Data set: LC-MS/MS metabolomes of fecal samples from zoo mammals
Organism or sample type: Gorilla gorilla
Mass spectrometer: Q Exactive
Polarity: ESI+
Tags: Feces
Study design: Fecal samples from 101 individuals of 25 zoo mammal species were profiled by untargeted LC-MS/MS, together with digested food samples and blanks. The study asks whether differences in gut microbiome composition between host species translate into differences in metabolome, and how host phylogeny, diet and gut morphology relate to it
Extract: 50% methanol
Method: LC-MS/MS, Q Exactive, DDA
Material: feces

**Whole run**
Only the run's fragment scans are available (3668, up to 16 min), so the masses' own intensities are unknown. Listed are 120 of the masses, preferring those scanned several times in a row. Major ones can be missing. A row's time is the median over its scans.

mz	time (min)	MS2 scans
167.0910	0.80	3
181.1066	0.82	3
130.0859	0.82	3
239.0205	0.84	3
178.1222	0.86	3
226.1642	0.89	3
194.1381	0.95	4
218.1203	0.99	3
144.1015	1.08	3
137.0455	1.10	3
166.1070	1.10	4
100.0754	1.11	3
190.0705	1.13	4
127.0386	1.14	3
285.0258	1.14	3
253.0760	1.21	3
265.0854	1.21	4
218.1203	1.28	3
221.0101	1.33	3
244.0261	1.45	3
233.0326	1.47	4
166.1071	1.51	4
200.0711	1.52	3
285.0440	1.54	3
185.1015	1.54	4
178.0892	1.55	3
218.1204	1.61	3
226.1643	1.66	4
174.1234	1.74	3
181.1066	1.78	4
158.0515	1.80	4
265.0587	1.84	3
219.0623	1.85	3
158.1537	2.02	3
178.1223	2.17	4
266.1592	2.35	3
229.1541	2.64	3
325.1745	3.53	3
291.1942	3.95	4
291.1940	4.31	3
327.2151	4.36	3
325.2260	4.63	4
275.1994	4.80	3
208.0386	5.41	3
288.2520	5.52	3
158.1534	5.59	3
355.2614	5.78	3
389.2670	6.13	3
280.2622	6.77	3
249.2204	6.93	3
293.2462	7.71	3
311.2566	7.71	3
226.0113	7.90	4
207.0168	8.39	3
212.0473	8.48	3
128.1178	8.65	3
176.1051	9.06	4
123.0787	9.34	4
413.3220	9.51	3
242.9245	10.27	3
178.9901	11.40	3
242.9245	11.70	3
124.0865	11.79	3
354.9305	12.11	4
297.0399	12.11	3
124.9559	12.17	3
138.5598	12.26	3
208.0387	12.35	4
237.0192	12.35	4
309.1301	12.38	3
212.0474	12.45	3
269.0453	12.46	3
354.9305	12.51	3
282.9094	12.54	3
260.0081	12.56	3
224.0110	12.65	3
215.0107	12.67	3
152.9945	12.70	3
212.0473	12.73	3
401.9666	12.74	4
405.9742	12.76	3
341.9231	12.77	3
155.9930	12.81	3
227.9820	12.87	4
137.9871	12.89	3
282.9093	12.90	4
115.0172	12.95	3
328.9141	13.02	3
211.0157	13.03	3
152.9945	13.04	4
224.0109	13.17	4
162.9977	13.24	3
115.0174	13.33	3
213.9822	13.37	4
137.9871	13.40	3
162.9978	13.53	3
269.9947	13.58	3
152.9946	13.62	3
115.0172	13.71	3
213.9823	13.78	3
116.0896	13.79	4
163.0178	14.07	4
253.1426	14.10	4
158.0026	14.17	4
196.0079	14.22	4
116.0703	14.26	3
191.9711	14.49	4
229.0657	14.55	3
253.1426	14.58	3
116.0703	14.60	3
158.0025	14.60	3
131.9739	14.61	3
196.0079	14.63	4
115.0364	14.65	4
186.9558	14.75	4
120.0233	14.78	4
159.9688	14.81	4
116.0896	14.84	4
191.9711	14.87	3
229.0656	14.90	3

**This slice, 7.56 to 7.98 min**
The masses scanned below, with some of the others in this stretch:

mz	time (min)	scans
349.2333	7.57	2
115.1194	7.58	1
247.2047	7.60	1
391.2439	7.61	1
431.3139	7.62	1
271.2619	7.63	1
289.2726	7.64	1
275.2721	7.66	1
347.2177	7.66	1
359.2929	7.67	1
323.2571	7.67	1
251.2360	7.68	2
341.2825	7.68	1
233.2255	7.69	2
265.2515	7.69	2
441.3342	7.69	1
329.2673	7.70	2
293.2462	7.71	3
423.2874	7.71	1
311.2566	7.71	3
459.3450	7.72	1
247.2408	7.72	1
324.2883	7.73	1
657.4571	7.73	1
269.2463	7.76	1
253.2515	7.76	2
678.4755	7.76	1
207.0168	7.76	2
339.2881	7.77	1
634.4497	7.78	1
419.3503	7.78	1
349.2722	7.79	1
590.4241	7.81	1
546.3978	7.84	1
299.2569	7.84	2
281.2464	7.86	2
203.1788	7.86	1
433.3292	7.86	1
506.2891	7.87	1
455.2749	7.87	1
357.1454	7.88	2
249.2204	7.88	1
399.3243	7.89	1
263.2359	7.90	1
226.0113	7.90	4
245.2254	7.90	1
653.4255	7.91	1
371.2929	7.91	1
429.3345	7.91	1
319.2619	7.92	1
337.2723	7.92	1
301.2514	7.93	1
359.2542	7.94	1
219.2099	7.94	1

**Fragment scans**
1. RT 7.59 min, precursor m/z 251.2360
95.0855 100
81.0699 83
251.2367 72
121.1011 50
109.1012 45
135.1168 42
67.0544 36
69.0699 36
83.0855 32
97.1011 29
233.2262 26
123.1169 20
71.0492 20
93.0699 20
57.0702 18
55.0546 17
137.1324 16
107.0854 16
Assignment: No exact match. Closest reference: FA 18:1 ([M+H-H2O]+ 265.2526), shifted by -14.0157 (-CH2). That gives C17H31O+.
Peaks:
- m/z 55.0546 C4H7+
- m/z 57.0702 C4H9+
- m/z 67.0544 C5H7+
- m/z 69.0699 C5H9+
- m/z 71.0492 C4H7O+
- m/z 81.0699 C6H9+
- m/z 83.0855 C6H11+
- m/z 93.0699 C7H9+
- m/z 95.0855 C7H11+
- m/z 97.1011 C7H13+
- m/z 107.0854 C8H11+
- m/z 109.1012 C8H13+
- m/z 121.1011 C9H13+
- m/z 123.1169 C9H15+
- m/z 135.1168 C10H15+
- m/z 137.1324 C10H17+
- m/z 233.2262 C17H29+ (loss of H2O)
- m/z 251.2367 C17H31O+ precursor

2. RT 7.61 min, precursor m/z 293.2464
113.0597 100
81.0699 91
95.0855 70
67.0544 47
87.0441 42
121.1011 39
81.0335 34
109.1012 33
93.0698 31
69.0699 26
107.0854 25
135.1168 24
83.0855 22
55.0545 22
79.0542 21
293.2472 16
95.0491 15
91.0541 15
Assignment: Composition C19H33O2+; not identified further. Estimated probability 1.00.
Peaks:
- m/z 55.0545 C4H7+
- m/z 67.0544 C5H7+
- m/z 69.0699 C5H9+
- m/z 79.0542 C6H7+
- m/z 81.0335 C5H5O+
- m/z 81.0699 C6H9+
- m/z 83.0855 C6H11+
- m/z 87.0441 C4H7O2+
- m/z 91.0541 C7H7+
- m/z 93.0698 C7H9+
- m/z 95.0491 C6H7O+
- m/z 95.0855 C7H11+
- m/z 107.0854 C8H11+
- m/z 109.1012 C8H13+
- m/z 113.0597 C6H9O2+
- m/z 121.1011 C9H13+
- m/z 135.1168 C10H15+
- m/z 293.2472 C19H33O2+ precursor
Candidates for C19H32O2 [M+H]+, with the chance of each:
- 1-hydroxynonadeca-2,5,10-trien-4-one, CCCCCCCCC=CCCCC=CC(=O)C=CCO 8%
- other 92%

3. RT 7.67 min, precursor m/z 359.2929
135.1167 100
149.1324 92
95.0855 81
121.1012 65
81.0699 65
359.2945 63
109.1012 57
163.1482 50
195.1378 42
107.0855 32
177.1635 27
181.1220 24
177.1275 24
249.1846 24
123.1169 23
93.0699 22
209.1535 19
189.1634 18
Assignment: Lithocholic acid, C24H40O3, [M+H-H2O]+, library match (level 2). SMILES CC(CCC(=O)O)C1CCC2C3CCC4CC(O)CCC4(C)C3CCC12C. Compound class: Lipids and lipid-like molecules / Steroids and steroid derivatives.
Peaks:
- m/z 81.0699 C6H9+
- m/z 93.0699 C7H9+
- m/z 95.0855 C7H11+
- m/z 107.0855 C8H11+
- m/z 109.1012 C8H13+
- m/z 121.1012 C9H13+
- m/z 123.1169 C9H15+
- m/z 135.1167 C10H15+
- m/z 149.1324 C11H17+
- m/z 163.1482 C12H19+
- m/z 177.1275 C12H17O+
- m/z 177.1635 C13H21+
- m/z 181.1220 C11H17O2+
- m/z 189.1634 C14H21+
- m/z 195.1378 C12H19O2+
- m/z 209.1535 C13H21O2+
- m/z 249.1846 C16H25O2+
- m/z 359.2945 C24H39O2+ precursor

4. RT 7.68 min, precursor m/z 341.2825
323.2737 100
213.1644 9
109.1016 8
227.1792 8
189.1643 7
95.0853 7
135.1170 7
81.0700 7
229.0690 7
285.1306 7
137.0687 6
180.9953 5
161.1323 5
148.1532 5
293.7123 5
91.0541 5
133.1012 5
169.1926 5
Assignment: Elutes with scan 3, and together they fit one molecule, C24H40O3, as [M+H-H2O]+ there and [M+H-2H2O]+ here. So this ion is probably C24H37O+.
Peaks:
- m/z 81.0700 C6H9+
- m/z 91.0541 C7H7+
- m/z 95.0853 C7H11+
- m/z 109.1016 C8H13+
- m/z 133.1012 C10H13+
- m/z 135.1170 C10H15+
- m/z 161.1323 C12H17+
- m/z 189.1643 C14H21+
- m/z 213.1644 C16H21+
- m/z 227.1792 C17H23+
- m/z 323.2737 C24H35+ (loss of H2O)

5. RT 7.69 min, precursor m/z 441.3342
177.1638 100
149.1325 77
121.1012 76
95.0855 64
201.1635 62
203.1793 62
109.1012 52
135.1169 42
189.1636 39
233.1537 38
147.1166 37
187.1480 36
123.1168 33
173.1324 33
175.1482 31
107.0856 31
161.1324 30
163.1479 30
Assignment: Composition C29H45O3+; not identified further. Estimated probability 1.00.
Peaks:
- m/z 95.0855 C7H11+
- m/z 107.0856 C8H11+
- m/z 109.1012 C8H13+
- m/z 121.1012 C9H13+
- m/z 123.1168 C9H15+
- m/z 135.1169 C10H15+
- m/z 147.1166 C11H15+
- m/z 149.1325 C11H17+
- m/z 161.1324 C12H17+
- m/z 163.1479 C12H19+
- m/z 173.1324 C13H17+
- m/z 175.1482 C13H19+
- m/z 177.1638 C13H21+
- m/z 187.1480 C14H19+
- m/z 189.1636 C14H21+
- m/z 201.1635 C15H21+
- m/z 203.1793 C15H23+
- m/z 233.1537 C15H21O2+

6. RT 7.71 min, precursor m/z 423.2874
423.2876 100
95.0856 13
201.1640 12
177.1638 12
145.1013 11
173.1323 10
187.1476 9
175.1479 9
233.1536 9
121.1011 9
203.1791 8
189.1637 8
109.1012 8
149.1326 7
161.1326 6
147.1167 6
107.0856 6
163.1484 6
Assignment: Composition C28H39O3+; not identified further. Estimated probability 0.98. Likely class: Prenol lipids.
Peaks:
- m/z 95.0856 C7H11+
- m/z 107.0856 C8H11+
- m/z 109.1012 C8H13+
- m/z 121.1011 C9H13+
- m/z 145.1013 C11H13+
- m/z 147.1167 C11H15+
- m/z 149.1326 C11H17+
- m/z 161.1326 C12H17+
- m/z 163.1484 C12H19+
- m/z 173.1323 C13H17+
- m/z 175.1479 C13H19+
- m/z 177.1638 C13H21+
- m/z 187.1476 C14H19+
- m/z 189.1637 C14H21+
- m/z 201.1640 C15H21+
- m/z 203.1791 C15H23+
- m/z 233.1536 C15H21O2+
- m/z 423.2876 C28H39O3+ precursor

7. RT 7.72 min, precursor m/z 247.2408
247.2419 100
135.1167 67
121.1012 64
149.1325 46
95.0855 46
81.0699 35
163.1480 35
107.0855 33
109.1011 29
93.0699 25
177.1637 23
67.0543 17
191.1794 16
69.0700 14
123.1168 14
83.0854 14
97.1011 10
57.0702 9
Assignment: Composition C18H31+; not identified further. Estimated probability 1.00.
Peaks:
- m/z 57.0702 C4H9+
- m/z 67.0543 C5H7+
- m/z 69.0700 C5H9+
- m/z 81.0699 C6H9+
- m/z 83.0854 C6H11+
- m/z 93.0699 C7H9+
- m/z 95.0855 C7H11+
- m/z 97.1011 C7H13+
- m/z 107.0855 C8H11+
- m/z 109.1011 C8H13+
- m/z 121.1012 C9H13+
- m/z 123.1168 C9H15+
- m/z 135.1167 C10H15+
- m/z 149.1325 C11H17+ (loss of C7H14)
- m/z 163.1480 C12H19+ (loss of C6H12)
- m/z 177.1637 C13H21+ (loss of C5H10)
- m/z 191.1794 C14H23+ (loss of C4H8)
- m/z 247.2419 C18H31+ precursor

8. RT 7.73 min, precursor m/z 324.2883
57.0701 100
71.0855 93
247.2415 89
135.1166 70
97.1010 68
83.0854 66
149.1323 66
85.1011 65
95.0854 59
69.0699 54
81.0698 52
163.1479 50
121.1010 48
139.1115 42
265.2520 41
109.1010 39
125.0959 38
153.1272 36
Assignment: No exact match. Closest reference: FA 18:1 amide ([M+H]+ 282.2791), shifted by +42.0106 (+C2H2O). Likely C20H37NO2, observed as [M+H]+. Probably an acetyl group added; the site is not known. Treat the relationship as a lead only.
Peaks:
- m/z 57.0701 C4H9+
- m/z 69.0699 C5H9+
- m/z 71.0855 C5H11+
- m/z 81.0698 C6H9+
- m/z 83.0854 C6H11+
- m/z 85.1011 C6H13+
- m/z 95.0854 C7H11+
- m/z 97.1010 C7H13+
- m/z 109.1010 C8H13+
- m/z 121.1010 C9H13+
- m/z 125.0959 C8H13O+
- m/z 135.1166 C10H15+
- m/z 139.1115 C9H15O+
- m/z 149.1323 C11H17+
- m/z 153.1272 C10H17O+
- m/z 163.1479 C12H19+
- m/z 247.2415 C18H31+ (loss of C2H7NO2)
- m/z 265.2520 C18H33O+ (loss of C2H5NO)

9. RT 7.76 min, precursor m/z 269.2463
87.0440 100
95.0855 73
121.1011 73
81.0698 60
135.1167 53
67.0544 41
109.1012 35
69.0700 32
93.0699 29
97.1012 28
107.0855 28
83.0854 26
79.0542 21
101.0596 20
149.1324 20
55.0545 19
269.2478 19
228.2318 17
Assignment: Composition C17H33O2+; not identified further. Estimated probability 1.00.
Peaks:
- m/z 55.0545 C4H7+
- m/z 67.0544 C5H7+
- m/z 69.0700 C5H9+
- m/z 79.0542 C6H7+
- m/z 81.0698 C6H9+
- m/z 83.0854 C6H11+
- m/z 87.0440 C4H7O2+
- m/z 93.0699 C7H9+
- m/z 95.0855 C7H11+
- m/z 97.1012 C7H13+
- m/z 101.0596 C5H9O2+
- m/z 107.0855 C8H11+
- m/z 109.1012 C8H13+
- m/z 121.1011 C9H13+
- m/z 135.1167 C10H15+
- m/z 269.2478 C17H33O2+ precursor

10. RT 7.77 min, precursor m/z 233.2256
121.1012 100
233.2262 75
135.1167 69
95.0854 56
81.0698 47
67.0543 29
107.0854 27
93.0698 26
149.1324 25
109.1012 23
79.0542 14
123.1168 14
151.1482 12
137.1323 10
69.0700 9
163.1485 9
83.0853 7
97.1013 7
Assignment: Composition C17H29+; not identified further. Estimated probability 1.00.
Peaks:
- m/z 67.0543 C5H7+
- m/z 69.0700 C5H9+
- m/z 79.0542 C6H7+
- m/z 81.0698 C6H9+
- m/z 83.0853 C6H11+
- m/z 93.0698 C7H9+
- m/z 95.0854 C7H11+
- m/z 97.1013 C7H13+
- m/z 107.0854 C8H11+
- m/z 109.1012 C8H13+
- m/z 121.1012 C9H13+
- m/z 123.1168 C9H15+
- m/z 135.1167 C10H15+ (loss of C7H14)
- m/z 137.1323 C10H17+ (loss of C7H12)
- m/z 149.1324 C11H17+ (loss of C6H12)
- m/z 151.1482 C11H19+ (loss of C6H10)
- m/z 163.1485 C12H19+ (loss of C5H10)
- m/z 233.2262 C17H29+ precursor

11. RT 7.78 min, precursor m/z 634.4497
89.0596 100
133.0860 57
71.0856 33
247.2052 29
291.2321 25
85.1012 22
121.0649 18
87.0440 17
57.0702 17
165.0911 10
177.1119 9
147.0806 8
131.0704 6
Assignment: [M+NH4]+, C33H60O10, CCCCCCCCCc1ccc(OCCOCCOCCOCCOCCOCCOCCOCCOCCO)cc1, Nonoxynol-9 [level 2]. Belongs to Benzenoids / Phenol ethers.
Peaks:
- m/z 57.0702 C4H9+ (*CCCC)
- m/z 71.0856 C5H11+ (*CCCCC)
- m/z 85.1012 C6H13+ (*CCCCCC)
- m/z 87.0440 C4H7O2+
- m/z 89.0596 C4H9O2+ (*CCOCCO)
- m/z 121.0649 C8H9O+
- m/z 131.0704 C6H11O3+
- m/z 133.0860 C6H13O3+ (*CCOCCOCCO)
- m/z 147.0806 C10H11O+
- m/z 165.0911 C10H13O2+
- m/z 177.1119 C8H17O4+ (*CCOCCOCCOCCO)
- m/z 247.2052 C17H27O+ (*CCOc1ccc(CCCCCCCCC)cc1)
- m/z 291.2321 C19H31O2+ (*CCOCCOc1ccc(CCCCCCCCC)cc1)

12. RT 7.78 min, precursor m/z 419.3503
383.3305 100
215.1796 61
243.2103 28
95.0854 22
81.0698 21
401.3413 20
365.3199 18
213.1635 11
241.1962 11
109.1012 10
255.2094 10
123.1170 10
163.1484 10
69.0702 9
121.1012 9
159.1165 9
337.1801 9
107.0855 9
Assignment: Composition C27H47O3+; not identified further. Estimated probability 1.00. Likely class: Steroids and steroid derivatives.
Peaks:
- m/z 69.0702 C5H9+
- m/z 81.0698 C6H9+
- m/z 95.0854 C7H11+
- m/z 107.0855 C8H11+
- m/z 109.1012 C8H13+
- m/z 121.1012 C9H13+
- m/z 123.1170 C9H15+
- m/z 159.1165 C12H15+
- m/z 163.1484 C12H19+
- m/z 213.1635 C16H21+
- m/z 215.1796 C16H23+
- m/z 243.2103 C18H27+
- m/z 365.3199 C27H41+ (loss of 3 H2O)
- m/z 383.3305 C27H43O+ (loss of 2 H2O)
- m/z 401.3413 C27H45O2+ (loss of H2O)

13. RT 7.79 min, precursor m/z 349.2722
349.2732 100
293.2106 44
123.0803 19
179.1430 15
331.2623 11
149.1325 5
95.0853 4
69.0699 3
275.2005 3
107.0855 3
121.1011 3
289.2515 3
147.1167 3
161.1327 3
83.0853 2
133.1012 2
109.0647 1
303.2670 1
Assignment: Composition C22H37O3+; not identified further. Estimated probability 0.99.
Peaks:
- m/z 69.0699 C5H9+
- m/z 83.0853 C6H11+
- m/z 95.0853 C7H11+
- m/z 107.0855 C8H11+
- m/z 121.1011 C9H13+
- m/z 123.0803 C8H11O+
- m/z 133.1012 C10H13+
- m/z 147.1167 C11H15+
- m/z 149.1325 C11H17+
- m/z 161.1327 C12H17+
- m/z 179.1430 C12H19O+
- m/z 275.2005 C18H27O2+ (loss of C4H10O)
- m/z 293.2106 C18H29O3+ (loss of C4H8)
- m/z 331.2623 C22H35O2+ (loss of H2O)
- m/z 349.2732 C22H37O3+ precursor

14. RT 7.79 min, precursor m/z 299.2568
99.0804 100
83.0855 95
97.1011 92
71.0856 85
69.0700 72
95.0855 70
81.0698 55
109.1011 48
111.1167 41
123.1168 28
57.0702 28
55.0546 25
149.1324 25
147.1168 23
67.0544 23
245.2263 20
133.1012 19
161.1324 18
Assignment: Composition C18H35O3+; not identified further. Estimated probability 1.00. Likely class: Fatty Acyls.
Peaks:
- m/z 55.0546 C4H7+
- m/z 57.0702 C4H9+
- m/z 67.0544 C5H7+
- m/z 69.0700 C5H9+
- m/z 71.0856 C5H11+
- m/z 81.0698 C6H9+
- m/z 83.0855 C6H11+
- m/z 95.0855 C7H11+
- m/z 97.1011 C7H13+
- m/z 99.0804 C6H11O+
- m/z 109.1011 C8H13+
- m/z 111.1167 C8H15+
- m/z 123.1168 C9H15+
- m/z 133.1012 C10H13+
- m/z 147.1168 C11H15+
- m/z 149.1324 C11H17+
- m/z 161.1324 C12H17+
- m/z 245.2263 C18H29+ (loss of 3 H2O)

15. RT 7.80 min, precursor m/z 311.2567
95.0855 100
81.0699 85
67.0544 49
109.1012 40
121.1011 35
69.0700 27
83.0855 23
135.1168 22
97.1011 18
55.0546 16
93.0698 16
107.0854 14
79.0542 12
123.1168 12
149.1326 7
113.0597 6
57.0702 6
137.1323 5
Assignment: Composition C19H35O3+; not identified further. Estimated probability 1.00. Likely class: Fatty Acyls.
Peaks:
- m/z 55.0546 C4H7+
- m/z 57.0702 C4H9+
- m/z 67.0544 C5H7+
- m/z 69.0700 C5H9+
- m/z 79.0542 C6H7+
- m/z 81.0699 C6H9+
- m/z 83.0855 C6H11+
- m/z 93.0698 C7H9+
- m/z 95.0855 C7H11+
- m/z 97.1011 C7H13+
- m/z 107.0854 C8H11+
- m/z 109.1012 C8H13+
- m/z 113.0597 C6H9O2+
- m/z 121.1011 C9H13+
- m/z 123.1168 C9H15+
- m/z 135.1168 C10H15+
- m/z 137.1323 C10H17+
- m/z 149.1326 C11H17+

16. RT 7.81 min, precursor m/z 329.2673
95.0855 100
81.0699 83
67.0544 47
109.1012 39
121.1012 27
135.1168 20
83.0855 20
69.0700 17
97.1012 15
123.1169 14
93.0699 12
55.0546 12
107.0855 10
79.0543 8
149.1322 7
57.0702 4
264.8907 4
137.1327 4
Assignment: Ion C19H37O4+, likely [M+H]+ of C19H36O4; structure open. Estimated probability 0.83. Likely class: Fatty Acyls.
Peaks:
- m/z 55.0546 C4H7+
- m/z 57.0702 C4H9+
- m/z 67.0544 C5H7+
- m/z 69.0700 C5H9+
- m/z 79.0543 C6H7+
- m/z 81.0699 C6H9+
- m/z 83.0855 C6H11+
- m/z 93.0699 C7H9+
- m/z 95.0855 C7H11+
- m/z 97.1012 C7H13+
- m/z 107.0855 C8H11+
- m/z 109.1012 C8H13+
- m/z 121.1012 C9H13+
- m/z 123.1169 C9H15+
- m/z 135.1168 C10H15+
- m/z 137.1327 C10H17+
- m/z 149.1322 C11H17+

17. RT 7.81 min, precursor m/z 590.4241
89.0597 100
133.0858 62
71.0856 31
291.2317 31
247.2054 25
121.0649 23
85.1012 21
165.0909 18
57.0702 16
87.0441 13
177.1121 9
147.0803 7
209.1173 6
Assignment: Ion C31H60NO9+, likely [M+NH4]+ of C31H56O9; structure open. Estimated probability 0.98. Likely class: Phenol ethers.
Peaks:
- m/z 57.0702 C4H9+
- m/z 71.0856 C5H11+
- m/z 85.1012 C6H13+
- m/z 87.0441 C4H7O2+
- m/z 121.0649 C8H9O+
- m/z 147.0803 C10H11O+
- m/z 165.0909 C10H13O2+
- m/z 209.1173 C12H17O3+
- m/z 247.2054 C17H27O+
- m/z 291.2317 C19H31O2+
Candidates for C31H56O9 [M+NH4]+, with the chance of each:
- CCCCCCCCCc1ccc(OCCOCCOCCOCCOCCOCCOCCOCCO)cc1 42%
- CCCCCCC(C)(C)c1ccc(OCCOCCOCCOCCOCCOCCOCCOCCO)cc1 7%
- CCC(C)CCC(CC)c1ccc(OCCOCCOCCOCCOCCOCCOCCOCCO)cc1 3%
- other 48%

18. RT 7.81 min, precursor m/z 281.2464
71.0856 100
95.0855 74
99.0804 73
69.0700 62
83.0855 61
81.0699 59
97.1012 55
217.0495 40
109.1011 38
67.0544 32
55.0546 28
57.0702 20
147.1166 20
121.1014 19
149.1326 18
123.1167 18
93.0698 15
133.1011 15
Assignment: Composition C18H33O2+; not identified further. Estimated probability 1.00. Likely class: Fatty Acyls.
Peaks:
- m/z 55.0546 C4H7+
- m/z 57.0702 C4H9+
- m/z 67.0544 C5H7+
- m/z 69.0700 C5H9+
- m/z 71.0856 C5H11+
- m/z 81.0699 C6H9+
- m/z 83.0855 C6H11+
- m/z 93.0698 C7H9+
- m/z 95.0855 C7H11+
- m/z 97.1012 C7H13+
- m/z 99.0804 C6H11O+
- m/z 109.1011 C8H13+
- m/z 121.1014 C9H13+
- m/z 123.1167 C9H15+
- m/z 133.1011 C10H13+
- m/z 147.1166 C11H15+
- m/z 149.1326 C11H17+

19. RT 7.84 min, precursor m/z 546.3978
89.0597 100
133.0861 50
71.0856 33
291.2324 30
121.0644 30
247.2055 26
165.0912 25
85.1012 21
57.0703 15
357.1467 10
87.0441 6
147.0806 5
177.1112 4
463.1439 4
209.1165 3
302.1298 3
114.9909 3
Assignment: Ion C29H56NO8+, likely [M+NH4]+ of C29H52O8; structure open. Estimated probability 0.98. Likely class: Phenol ethers.
Peaks:
- m/z 57.0703 C4H9+
- m/z 71.0856 C5H11+
- m/z 85.1012 C6H13+
- m/z 87.0441 C4H7O2+
- m/z 121.0644 C8H9O+
- m/z 147.0806 C10H11O+
- m/z 165.0912 C10H13O2+
- m/z 247.2055 C17H27O+
- m/z 291.2324 C19H31O2+
Candidates for C29H52O8 [M+NH4]+, with the chance of each:
- CCCCCCCCCc1ccc(OCCOCCOCCOCCOCCOCCOCCO)cc1 49%
- CCCCCCC(C)(C)c1ccc(OCCOCCOCCOCCOCCOCCOCCO)cc1 6%
- CCC(C)CCC(CC)c1ccc(OCCOCCOCCOCCOCCOCCOCCO)cc1 5%
- CC(C)CCCCCCc1ccc(OCCOCCOCCOCCOCCOCCOCCO)cc1 3%
- other 37%

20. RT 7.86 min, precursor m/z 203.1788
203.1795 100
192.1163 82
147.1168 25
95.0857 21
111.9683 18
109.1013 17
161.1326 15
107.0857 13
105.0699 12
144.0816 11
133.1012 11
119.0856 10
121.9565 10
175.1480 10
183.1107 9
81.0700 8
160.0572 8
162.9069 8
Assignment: Composition C15H23+; not identified further. Estimated probability 0.98.
Peaks:
- m/z 81.0700 C6H9+
- m/z 95.0857 C7H11+
- m/z 105.0699 C8H9+ (loss of C7H14)
- m/z 107.0857 C8H11+ (loss of C7H12)
- m/z 109.1013 C8H13+ (loss of C7H10)
- m/z 119.0856 C9H11+ (loss of C6H12)
- m/z 133.1012 C10H13+ (loss of C5H10)
- m/z 147.1168 C11H15+ (loss of C4H8)
- m/z 161.1326 C12H17+ (loss of C3H6)
- m/z 175.1480 C13H19+ (loss of C2H4)
- m/z 203.1795 C15H23+ precursor

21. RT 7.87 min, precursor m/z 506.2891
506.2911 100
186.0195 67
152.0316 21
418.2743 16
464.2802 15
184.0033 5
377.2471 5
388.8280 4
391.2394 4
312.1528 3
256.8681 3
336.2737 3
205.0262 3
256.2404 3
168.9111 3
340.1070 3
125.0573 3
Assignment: Ion C26H45NNaO5S+, likely [M+Na]+ of C26H45NO5S; structure open. Estimated probability 0.96. Likely class: Carboxylic acids and derivatives.
Peaks:
- m/z 125.0573 C5H10NaO2+
- m/z 152.0316 C5H7NNaO3+
- m/z 186.0195 C5H9NNaO3S+
- m/z 336.2737 C17H38NO5+
- m/z 377.2471 C21H38NaO2S+
- m/z 418.2743 C23H41NNaO2S+ (loss of C3H4O3)
- m/z 464.2802 C24H43NNaO4S+ (loss of C2H2O)
- m/z 506.2911 C26H45NNaO5S+ precursor

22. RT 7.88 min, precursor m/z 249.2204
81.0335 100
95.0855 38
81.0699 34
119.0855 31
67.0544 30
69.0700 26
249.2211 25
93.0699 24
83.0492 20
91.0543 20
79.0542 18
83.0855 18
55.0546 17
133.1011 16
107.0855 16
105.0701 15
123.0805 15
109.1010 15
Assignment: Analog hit: FA 18:2 | [M+H-H2O]+ | delta -14.0157 | -CH2. Ion formula C17H29O+. Treat the relationship as a lead only.
Peaks:
- m/z 55.0546 C4H7+
- m/z 67.0544 C5H7+
- m/z 69.0700 C5H9+
- m/z 79.0542 C6H7+
- m/z 81.0335 C5H5O+
- m/z 81.0699 C6H9+
- m/z 83.0492 C5H7O+
- m/z 83.0855 C6H11+
- m/z 91.0543 C7H7+
- m/z 93.0699 C7H9+
- m/z 95.0855 C7H11+
- m/z 105.0701 C8H9+
- m/z 107.0855 C8H11+
- m/z 109.1010 C8H13+
- m/z 119.0855 C9H11+
- m/z 123.0805 C8H11O+
- m/z 133.1011 C10H13+
- m/z 249.2211 C17H29O+ precursor

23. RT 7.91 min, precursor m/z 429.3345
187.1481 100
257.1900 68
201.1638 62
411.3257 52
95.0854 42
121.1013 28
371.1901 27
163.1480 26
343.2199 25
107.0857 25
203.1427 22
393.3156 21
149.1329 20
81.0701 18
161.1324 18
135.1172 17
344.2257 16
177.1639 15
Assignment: Composition C28H45O3+; not identified further. Estimated probability 1.00.
Peaks:
- m/z 81.0701 C6H9+
- m/z 95.0854 C7H11+
- m/z 107.0857 C8H11+
- m/z 121.1013 C9H13+
- m/z 135.1172 C10H15+
- m/z 149.1329 C11H17+
- m/z 161.1324 C12H17+
- m/z 163.1480 C12H19+
- m/z 177.1639 C13H21+
- m/z 187.1481 C14H19+
- m/z 201.1638 C15H21+
- m/z 203.1427 C14H19O+
- m/z 257.1900 C18H25O+
- m/z 393.3156 C28H41O+ (loss of 2 H2O)
- m/z 411.3257 C28H43O2+ (loss of H2O)

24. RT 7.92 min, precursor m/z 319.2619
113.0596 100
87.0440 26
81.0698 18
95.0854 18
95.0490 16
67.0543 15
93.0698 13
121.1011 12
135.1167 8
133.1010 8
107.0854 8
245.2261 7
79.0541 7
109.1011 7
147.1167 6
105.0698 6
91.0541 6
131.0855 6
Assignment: Composition C21H35O2+; not identified further. Estimated probability 1.00.
Peaks:
- m/z 67.0543 C5H7+
- m/z 79.0541 C6H7+
- m/z 81.0698 C6H9+
- m/z 87.0440 C4H7O2+
- m/z 91.0541 C7H7+
- m/z 93.0698 C7H9+
- m/z 95.0490 C6H7O+
- m/z 95.0854 C7H11+
- m/z 105.0698 C8H9+
- m/z 107.0854 C8H11+
- m/z 109.1011 C8H13+
- m/z 113.0596 C6H9O2+
- m/z 121.1011 C9H13+
- m/z 131.0855 C10H11+
- m/z 133.1010 C10H13+
- m/z 135.1167 C10H15+
- m/z 147.1167 C11H15+
- m/z 245.2261 C18H29+ (loss of C3H6O2)

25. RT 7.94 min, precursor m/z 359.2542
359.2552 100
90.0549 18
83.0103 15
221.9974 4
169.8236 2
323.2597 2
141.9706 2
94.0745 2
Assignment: Composition C21H36NaO3+; not identified further. Another ion of the same compound would help confirm this.

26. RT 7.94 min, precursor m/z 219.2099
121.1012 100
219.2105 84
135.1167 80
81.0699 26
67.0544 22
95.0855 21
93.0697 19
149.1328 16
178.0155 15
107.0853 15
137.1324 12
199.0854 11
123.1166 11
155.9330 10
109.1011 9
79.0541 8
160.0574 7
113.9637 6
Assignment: Composition C16H27+; not identified further. Estimated probability 1.00.
Peaks:
- m/z 67.0544 C5H7+
- m/z 79.0541 C6H7+
- m/z 81.0699 C6H9+
- m/z 93.0697 C7H9+
- m/z 95.0855 C7H11+
- m/z 107.0853 C8H11+
- m/z 109.1011 C8H13+
- m/z 121.1012 C9H13+ (loss of C7H14)
- m/z 123.1166 C9H15+ (loss of C7H12)
- m/z 135.1167 C10H15+ (loss of C6H12)
- m/z 137.1324 C10H17+ (loss of C6H10)
- m/z 149.1328 C11H17+ (loss of C5H10)
- m/z 219.2105 C16H27+ precursor

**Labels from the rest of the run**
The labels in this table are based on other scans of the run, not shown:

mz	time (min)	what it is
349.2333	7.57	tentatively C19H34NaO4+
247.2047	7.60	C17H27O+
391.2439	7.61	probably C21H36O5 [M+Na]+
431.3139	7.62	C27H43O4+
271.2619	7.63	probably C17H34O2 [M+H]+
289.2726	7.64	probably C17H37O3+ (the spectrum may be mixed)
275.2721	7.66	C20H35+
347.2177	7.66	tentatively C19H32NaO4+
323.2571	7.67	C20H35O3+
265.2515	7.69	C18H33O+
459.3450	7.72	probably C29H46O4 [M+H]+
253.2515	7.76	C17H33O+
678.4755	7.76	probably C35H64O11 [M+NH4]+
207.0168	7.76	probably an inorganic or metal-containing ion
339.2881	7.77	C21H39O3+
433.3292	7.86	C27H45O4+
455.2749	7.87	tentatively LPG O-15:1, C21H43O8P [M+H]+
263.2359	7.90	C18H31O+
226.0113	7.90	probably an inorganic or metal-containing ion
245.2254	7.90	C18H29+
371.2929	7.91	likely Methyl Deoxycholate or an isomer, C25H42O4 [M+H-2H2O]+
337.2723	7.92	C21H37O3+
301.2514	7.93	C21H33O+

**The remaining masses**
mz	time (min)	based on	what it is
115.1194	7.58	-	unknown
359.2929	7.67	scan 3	putatively Lithocholic acid, C24H40O3 [M+H-H2O]+
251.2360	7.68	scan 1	C17H31O+
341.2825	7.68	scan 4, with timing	probably [M+H-2H2O]+ of the molecule that gives 359.2929 (putatively Lithocholic acid)
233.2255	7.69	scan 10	C17H29+
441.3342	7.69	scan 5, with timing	probably [M+H-H2O]+ of the molecule that gives 459.3450 (C29H46O4)
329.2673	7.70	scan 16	probably C19H36O4 [M+H]+
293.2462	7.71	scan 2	C19H33O2+
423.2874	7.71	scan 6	C28H39O3+
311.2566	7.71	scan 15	C19H35O3+
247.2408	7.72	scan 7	C18H31+
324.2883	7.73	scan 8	probably C20H37NO2 [M+H]+
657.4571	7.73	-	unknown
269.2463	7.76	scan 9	C17H33O2+
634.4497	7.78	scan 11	putatively Nonoxynol-9, C33H60O10 [M+NH4]+, usually a lab contaminant
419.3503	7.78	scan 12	C27H47O3+
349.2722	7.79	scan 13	C22H37O3+
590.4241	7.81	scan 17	probably C31H56O9 [M+NH4]+
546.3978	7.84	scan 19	probably C29H52O8 [M+NH4]+
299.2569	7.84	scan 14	C18H35O3+
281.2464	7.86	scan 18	C18H33O2+
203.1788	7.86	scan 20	C15H23+
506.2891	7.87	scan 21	probably C26H45NO5S [M+Na]+
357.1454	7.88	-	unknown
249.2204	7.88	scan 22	C17H29O+
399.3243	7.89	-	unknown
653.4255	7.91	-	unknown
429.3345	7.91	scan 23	C28H45O3+
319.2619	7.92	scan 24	C21H35O2+
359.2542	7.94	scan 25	probably C21H36NaO3+
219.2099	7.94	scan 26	C16H27+

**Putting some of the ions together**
- At 7.67 min, 2 masses probably come from one molecule, putatively Lithocholic acid (C24H40O3): 359.2929 [M+H-H2O]+ and 341.2825 [M+H-2H2O]+.
- At 7.72 min, 2 masses probably come from one molecule, C29H46O4: 459.3450 [M+H]+ and 441.3342 [M+H-H2O]+.